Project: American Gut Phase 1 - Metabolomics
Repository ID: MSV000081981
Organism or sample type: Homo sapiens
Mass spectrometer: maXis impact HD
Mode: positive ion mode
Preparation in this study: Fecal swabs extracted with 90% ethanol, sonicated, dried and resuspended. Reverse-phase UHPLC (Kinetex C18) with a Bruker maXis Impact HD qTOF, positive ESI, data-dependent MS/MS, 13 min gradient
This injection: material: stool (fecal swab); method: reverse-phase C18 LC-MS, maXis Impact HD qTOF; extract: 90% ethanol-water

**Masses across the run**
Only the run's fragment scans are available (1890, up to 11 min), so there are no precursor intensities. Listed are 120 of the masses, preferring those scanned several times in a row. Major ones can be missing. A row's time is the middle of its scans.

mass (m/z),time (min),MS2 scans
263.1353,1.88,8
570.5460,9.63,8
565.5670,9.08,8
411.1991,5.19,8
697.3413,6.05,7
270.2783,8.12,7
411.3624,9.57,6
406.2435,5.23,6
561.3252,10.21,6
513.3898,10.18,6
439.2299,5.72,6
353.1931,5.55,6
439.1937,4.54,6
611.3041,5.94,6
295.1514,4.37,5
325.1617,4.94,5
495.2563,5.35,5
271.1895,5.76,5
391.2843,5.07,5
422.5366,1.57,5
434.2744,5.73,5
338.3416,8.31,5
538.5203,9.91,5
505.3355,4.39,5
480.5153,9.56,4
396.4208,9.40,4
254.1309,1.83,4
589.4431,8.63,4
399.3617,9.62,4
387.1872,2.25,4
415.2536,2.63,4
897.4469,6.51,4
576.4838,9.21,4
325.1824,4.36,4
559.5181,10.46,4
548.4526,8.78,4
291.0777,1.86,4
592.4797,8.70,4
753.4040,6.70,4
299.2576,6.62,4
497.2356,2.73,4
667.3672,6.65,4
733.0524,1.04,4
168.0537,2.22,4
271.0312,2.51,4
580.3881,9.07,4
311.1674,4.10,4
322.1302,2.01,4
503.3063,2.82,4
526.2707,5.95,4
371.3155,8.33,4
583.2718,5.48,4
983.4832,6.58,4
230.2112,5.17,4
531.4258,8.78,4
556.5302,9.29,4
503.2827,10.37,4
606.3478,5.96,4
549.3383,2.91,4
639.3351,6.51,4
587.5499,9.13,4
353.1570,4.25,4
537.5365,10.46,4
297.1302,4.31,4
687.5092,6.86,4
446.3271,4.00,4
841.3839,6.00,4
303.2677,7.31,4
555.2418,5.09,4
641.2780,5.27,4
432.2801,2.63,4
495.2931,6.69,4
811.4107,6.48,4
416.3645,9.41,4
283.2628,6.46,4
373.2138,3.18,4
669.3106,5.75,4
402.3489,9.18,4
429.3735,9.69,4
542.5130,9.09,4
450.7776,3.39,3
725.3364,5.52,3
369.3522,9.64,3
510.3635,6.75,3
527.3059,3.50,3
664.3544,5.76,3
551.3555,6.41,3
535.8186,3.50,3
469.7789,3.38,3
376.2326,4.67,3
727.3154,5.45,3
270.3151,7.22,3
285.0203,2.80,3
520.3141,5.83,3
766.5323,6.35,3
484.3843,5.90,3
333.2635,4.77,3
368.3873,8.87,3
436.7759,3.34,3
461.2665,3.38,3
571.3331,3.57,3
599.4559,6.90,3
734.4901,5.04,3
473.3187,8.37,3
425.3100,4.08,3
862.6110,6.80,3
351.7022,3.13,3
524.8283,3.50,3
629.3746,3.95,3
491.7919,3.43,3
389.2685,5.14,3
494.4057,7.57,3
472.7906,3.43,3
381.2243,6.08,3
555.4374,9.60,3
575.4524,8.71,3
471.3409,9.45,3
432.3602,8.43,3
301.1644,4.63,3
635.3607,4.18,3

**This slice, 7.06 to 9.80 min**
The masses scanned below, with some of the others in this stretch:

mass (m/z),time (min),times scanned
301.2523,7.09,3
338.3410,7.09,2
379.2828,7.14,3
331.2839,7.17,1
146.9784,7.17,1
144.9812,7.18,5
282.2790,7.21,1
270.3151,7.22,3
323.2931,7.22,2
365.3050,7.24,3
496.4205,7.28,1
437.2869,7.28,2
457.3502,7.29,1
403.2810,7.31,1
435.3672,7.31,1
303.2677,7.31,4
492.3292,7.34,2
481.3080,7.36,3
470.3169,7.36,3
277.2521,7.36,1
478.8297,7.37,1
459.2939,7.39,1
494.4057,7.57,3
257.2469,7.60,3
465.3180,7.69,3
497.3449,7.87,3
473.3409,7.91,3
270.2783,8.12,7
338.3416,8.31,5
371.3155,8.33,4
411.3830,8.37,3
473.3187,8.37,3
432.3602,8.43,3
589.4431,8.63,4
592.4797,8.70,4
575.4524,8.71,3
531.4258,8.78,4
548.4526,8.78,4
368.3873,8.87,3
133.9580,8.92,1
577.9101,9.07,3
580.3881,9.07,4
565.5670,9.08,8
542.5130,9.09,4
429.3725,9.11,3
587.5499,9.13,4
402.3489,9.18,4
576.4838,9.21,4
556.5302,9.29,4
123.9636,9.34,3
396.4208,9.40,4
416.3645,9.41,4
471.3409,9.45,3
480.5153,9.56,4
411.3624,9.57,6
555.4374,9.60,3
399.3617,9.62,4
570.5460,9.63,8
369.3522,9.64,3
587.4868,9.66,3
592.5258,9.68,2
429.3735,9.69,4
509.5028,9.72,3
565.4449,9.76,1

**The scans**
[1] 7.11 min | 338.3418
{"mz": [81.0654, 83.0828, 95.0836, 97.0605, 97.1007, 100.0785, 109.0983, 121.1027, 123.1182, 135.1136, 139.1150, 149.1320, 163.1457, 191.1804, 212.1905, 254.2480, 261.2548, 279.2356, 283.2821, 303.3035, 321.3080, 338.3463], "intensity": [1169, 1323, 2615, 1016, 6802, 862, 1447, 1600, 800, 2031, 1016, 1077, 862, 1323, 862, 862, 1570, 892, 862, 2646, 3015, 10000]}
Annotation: Mass differences fit H2O + NH3 to 303.3035. Small ions: 97.1007 C7H13+. Formula: undetermined. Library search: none.

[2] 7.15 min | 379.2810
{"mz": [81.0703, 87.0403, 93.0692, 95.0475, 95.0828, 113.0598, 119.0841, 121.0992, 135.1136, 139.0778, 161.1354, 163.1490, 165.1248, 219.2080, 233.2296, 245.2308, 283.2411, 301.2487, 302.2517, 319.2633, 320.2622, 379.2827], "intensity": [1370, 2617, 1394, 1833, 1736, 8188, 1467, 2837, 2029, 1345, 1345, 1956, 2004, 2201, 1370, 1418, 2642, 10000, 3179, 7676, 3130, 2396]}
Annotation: Likely the lipid MG 18:1 (C21H40O4, [M+Na]+). Another ion of the same compound would help confirm this. Confidence 0.84.
Fragment ions: 81.0703: C6H9+; 93.0692: C7H9+; 95.0475: C4H8NaO+; 113.0598: C6H9O2+; 165.1248: C9H18NaO+; 283.2411: C21H31+; 301.2487: C19H34NaO+; 319.2633: C21H35O2+; 379.2827: precursor

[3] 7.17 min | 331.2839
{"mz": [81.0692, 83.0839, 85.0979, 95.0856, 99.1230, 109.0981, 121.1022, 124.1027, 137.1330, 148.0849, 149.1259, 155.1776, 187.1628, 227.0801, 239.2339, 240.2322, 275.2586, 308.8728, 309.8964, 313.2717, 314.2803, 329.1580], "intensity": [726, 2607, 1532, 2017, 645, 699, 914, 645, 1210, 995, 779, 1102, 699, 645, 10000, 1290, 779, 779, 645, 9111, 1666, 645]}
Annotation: The ion is C19H39O4+. Much of the strong signal is not assigned to this ion.

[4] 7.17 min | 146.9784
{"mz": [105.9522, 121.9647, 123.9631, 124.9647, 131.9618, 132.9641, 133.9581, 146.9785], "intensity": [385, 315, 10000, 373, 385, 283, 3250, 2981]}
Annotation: Likely inorganic or metal-containing ion. Confidence 0.80.

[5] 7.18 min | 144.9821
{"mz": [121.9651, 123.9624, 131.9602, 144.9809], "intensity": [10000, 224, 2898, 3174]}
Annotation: Likely inorganic or metal-containing ion. Confidence 0.80.

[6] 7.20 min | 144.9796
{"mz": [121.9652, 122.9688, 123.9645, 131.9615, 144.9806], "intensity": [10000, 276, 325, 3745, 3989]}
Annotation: Likely inorganic or metal-containing ion. Confidence 0.80.

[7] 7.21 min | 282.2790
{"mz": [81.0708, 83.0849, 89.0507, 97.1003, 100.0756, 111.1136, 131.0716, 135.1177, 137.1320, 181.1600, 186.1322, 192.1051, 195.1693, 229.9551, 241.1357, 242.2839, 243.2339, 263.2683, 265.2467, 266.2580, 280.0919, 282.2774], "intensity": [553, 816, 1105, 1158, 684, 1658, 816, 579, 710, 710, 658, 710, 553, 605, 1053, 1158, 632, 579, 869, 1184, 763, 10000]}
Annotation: Ion formula probably C18H36NO+.

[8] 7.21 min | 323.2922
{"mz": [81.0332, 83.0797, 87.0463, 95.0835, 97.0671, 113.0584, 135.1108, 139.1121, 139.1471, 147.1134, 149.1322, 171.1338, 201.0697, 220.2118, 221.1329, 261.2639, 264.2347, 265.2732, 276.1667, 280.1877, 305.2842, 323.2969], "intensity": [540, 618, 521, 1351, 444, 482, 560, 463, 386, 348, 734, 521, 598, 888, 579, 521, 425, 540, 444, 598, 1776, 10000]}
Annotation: Small ions: 149.1322 C11H17+, 139.1471 C10H19+. Formula: undetermined. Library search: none.

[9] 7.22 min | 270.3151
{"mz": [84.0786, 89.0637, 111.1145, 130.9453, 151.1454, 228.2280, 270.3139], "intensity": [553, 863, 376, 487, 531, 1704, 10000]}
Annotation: Ion formula probably C18H40N+.

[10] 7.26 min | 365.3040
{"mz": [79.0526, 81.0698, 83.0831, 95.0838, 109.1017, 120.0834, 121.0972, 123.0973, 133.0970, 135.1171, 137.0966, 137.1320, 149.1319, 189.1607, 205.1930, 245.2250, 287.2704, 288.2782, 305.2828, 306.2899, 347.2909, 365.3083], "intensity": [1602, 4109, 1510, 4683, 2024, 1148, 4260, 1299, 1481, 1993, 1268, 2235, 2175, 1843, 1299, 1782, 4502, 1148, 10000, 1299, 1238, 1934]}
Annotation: The ion is C23H41O3+.

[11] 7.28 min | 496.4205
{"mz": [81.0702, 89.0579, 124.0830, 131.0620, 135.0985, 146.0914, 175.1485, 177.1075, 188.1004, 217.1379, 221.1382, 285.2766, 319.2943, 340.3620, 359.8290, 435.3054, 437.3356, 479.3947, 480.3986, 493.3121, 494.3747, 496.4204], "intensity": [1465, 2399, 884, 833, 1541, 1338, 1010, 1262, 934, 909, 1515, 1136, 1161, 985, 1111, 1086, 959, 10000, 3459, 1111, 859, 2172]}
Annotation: Ion formula probably C26H58NO7+.

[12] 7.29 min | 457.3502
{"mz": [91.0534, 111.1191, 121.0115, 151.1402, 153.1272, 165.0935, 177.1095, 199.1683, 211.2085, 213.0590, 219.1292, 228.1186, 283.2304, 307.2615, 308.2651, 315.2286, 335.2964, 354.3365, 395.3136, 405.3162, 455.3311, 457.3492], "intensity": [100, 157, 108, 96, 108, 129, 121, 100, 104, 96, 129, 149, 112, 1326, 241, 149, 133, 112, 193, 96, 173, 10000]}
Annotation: Ion formula probably C26H49O6+. A better scan would help confirm this. Confidence 0.73.
Fragment ions: 91.0534: C7H7+; 153.1272: C10H17O+; 199.1683: C12H23O2+; 307.2615: C20H35O2+; 395.3136: C24H43O4+; 457.3492: precursor

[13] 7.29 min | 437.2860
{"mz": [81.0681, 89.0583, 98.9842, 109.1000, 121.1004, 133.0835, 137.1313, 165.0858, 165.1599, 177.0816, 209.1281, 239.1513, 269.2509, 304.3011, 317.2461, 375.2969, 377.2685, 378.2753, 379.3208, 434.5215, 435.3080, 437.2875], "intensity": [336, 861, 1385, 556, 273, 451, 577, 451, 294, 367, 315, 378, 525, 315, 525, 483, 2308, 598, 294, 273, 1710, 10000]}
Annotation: Ion formula probably C23H42NaO6+. A better scan would help confirm this.

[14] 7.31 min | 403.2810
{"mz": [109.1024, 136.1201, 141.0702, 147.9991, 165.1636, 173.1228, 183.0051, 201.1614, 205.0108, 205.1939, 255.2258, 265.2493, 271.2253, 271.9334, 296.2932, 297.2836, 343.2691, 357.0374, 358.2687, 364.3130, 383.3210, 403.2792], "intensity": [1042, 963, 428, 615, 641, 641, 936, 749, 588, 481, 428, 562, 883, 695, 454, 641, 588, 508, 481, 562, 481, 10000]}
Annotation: Ion formula probably C23H40NaO4+. Another ion of the same compound would help confirm this.

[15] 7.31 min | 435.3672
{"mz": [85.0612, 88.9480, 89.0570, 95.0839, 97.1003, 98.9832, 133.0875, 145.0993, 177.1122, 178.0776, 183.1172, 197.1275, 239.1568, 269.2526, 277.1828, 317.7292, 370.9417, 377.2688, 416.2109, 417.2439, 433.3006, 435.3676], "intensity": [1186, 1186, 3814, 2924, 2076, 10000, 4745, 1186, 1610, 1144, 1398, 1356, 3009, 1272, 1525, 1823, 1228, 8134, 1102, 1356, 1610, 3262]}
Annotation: The ion is C24H51O6+. A better scan would help confirm this. Much of the strong signal is not assigned to this ion.

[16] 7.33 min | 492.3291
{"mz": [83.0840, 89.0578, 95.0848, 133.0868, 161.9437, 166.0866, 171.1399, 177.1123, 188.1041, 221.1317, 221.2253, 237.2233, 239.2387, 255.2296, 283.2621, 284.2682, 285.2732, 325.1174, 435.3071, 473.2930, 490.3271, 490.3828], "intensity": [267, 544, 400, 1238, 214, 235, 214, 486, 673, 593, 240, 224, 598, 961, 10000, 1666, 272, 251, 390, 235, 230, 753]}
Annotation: Ion formula probably C28H46NO6+. A better scan would help confirm this. Confidence 0.82.
Fragment ions: 95.0848: C7H11+; 221.1317: C17H17+; 283.2621: C18H35O2+

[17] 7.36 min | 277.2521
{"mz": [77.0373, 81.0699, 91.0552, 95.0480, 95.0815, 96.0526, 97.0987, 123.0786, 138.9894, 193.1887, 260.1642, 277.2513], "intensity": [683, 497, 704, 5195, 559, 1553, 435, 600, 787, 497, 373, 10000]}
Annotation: The ion is C19H33O+. A better scan would help confirm this. Confidence 0.97.
Candidates for C19H32O [M+H]+, with the chance of each: 2-pentadec-14-enylfuran, C=CCCCCCCCCCCCCCc1ccco1, p=10%; other, p=90%
Fragment ions: 81.0699: C6H9+; 95.0480: C6H7O+; 277.2513: precursor

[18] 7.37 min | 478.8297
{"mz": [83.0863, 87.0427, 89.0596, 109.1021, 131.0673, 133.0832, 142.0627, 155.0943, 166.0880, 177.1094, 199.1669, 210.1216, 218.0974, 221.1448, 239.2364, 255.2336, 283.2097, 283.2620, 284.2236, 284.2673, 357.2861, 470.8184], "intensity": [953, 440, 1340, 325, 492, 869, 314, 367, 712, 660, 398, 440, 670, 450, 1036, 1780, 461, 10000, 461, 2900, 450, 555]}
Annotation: Small ions: 89.0596 C4H9O2+, 83.0863 C6H11+. Formula: undetermined. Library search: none.

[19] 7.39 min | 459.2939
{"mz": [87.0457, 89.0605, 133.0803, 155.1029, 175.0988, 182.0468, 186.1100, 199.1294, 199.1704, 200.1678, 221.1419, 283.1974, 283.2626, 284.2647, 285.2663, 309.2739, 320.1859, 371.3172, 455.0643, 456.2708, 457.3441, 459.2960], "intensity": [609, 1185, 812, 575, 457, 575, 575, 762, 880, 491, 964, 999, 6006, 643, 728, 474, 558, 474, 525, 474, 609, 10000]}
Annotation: Ion formula probably C24H43O8+. A better scan would help confirm this. Confidence 0.69.
Fragment ions: 89.0605: C4H9O2+; 283.2626: C18H35O2+; 459.2960: precursor

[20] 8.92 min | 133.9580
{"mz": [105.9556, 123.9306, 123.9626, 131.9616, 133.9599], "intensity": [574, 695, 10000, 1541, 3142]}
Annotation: Likely inorganic or metal-containing ion. Confidence 0.80.

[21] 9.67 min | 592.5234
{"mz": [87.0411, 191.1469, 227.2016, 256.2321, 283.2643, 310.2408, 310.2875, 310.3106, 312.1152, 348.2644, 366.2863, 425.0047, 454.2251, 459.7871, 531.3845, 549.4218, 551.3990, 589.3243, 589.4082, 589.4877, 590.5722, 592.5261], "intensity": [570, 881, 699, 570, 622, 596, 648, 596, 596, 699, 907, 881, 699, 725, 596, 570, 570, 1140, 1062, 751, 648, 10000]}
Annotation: Ion formula probably C35H71NNaO4+. Another ion of the same compound would help confirm this.

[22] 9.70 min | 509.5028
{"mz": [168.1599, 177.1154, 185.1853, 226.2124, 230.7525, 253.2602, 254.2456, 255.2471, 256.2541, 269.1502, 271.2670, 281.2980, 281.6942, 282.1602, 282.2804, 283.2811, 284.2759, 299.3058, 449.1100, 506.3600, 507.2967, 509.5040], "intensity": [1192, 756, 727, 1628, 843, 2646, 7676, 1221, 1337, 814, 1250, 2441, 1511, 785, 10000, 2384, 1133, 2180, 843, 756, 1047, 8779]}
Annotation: Ion formula probably C32H65N2O2+. A better scan would help confirm this.

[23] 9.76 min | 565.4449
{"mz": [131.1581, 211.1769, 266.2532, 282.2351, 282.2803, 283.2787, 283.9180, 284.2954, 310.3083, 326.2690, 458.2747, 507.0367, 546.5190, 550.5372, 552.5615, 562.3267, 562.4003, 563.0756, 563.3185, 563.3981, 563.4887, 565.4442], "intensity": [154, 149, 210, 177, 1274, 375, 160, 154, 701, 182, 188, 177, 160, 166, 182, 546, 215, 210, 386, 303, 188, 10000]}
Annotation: Ion formula probably C32H62NaO6+. Another ion of the same compound would help confirm this.

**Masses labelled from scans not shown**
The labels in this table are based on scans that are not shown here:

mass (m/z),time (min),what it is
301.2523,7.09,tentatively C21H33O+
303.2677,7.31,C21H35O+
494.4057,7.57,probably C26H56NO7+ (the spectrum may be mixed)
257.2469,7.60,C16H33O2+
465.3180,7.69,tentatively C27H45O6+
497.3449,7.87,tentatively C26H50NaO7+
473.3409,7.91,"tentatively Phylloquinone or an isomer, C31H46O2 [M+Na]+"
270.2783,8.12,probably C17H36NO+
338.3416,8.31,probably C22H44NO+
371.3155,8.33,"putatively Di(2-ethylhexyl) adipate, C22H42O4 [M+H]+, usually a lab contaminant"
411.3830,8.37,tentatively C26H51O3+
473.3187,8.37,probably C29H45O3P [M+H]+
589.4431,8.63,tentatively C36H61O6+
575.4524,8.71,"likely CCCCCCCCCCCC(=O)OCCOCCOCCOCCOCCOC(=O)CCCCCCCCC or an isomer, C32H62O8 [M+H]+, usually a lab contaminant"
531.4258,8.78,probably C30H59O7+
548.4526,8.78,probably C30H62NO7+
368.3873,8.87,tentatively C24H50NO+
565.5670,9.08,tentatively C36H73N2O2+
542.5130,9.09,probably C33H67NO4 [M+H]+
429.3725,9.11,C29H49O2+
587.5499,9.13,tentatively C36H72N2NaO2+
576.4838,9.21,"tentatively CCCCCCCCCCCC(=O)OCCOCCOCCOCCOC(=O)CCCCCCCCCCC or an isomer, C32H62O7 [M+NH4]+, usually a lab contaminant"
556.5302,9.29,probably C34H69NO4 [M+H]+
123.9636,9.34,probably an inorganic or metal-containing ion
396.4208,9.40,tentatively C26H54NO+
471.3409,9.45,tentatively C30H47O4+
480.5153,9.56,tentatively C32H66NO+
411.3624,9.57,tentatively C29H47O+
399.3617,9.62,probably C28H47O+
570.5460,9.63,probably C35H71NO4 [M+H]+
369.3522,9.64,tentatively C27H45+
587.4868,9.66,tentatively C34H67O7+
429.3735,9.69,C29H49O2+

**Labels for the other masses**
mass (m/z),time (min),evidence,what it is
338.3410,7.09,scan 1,not assigned
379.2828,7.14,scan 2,"likely MG 18:1, C21H40O4 [M+Na]+"
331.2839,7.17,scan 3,probably C19H39O4+ (the spectrum may be mixed)
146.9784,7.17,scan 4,probably an inorganic or metal-containing ion
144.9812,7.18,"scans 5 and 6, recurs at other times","probably an inorganic or metal-containing ion (perhaps background, or a peak's tail)"
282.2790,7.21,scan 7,tentatively C18H36NO+
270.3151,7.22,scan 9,tentatively C18H40N+
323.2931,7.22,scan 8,not assigned
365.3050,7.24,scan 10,probably C23H41O3+
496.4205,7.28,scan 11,tentatively C26H58NO7+
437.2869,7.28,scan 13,tentatively C23H42NaO6+
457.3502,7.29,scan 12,tentatively C26H49O6+
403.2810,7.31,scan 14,tentatively C23H40NaO4+
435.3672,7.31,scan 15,probably C24H51O6+ (the spectrum may be mixed)
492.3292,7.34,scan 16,tentatively C28H46NO6+
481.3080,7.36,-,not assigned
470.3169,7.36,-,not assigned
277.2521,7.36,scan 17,probably C19H33O+
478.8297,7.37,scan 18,not assigned
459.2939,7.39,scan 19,tentatively C24H43O8+
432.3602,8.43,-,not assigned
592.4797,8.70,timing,"probably [M+NH4]+ of the molecule that gives 575.4524 (C32H62O8), usually a lab contaminant"
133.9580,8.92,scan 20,probably an inorganic or metal-containing ion
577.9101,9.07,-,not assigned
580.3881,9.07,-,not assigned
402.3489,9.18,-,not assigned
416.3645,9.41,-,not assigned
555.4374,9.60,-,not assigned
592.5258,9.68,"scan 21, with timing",probably [M+Na]+ of the molecule that gives 570.5460 (C35H71NO4)
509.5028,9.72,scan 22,tentatively C32H65N2O2+
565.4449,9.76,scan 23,tentatively C32H62NaO6+

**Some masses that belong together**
- At 8.71 min, 2 masses probably come from one molecule, likely CCCCCCCCCCCC(=O)OCCOCCOCCOCCOCCOC(=O)CCCCCCCCC or an isomer (C32H62O8), usually a lab contaminant: 575.4524 [M+H]+ and 592.4797 [M+NH4]+.
- At 9.63 min, 2 masses probably come from one molecule, C35H71NO4: 570.5460 [M+H]+ and 592.5258 [M+Na]+.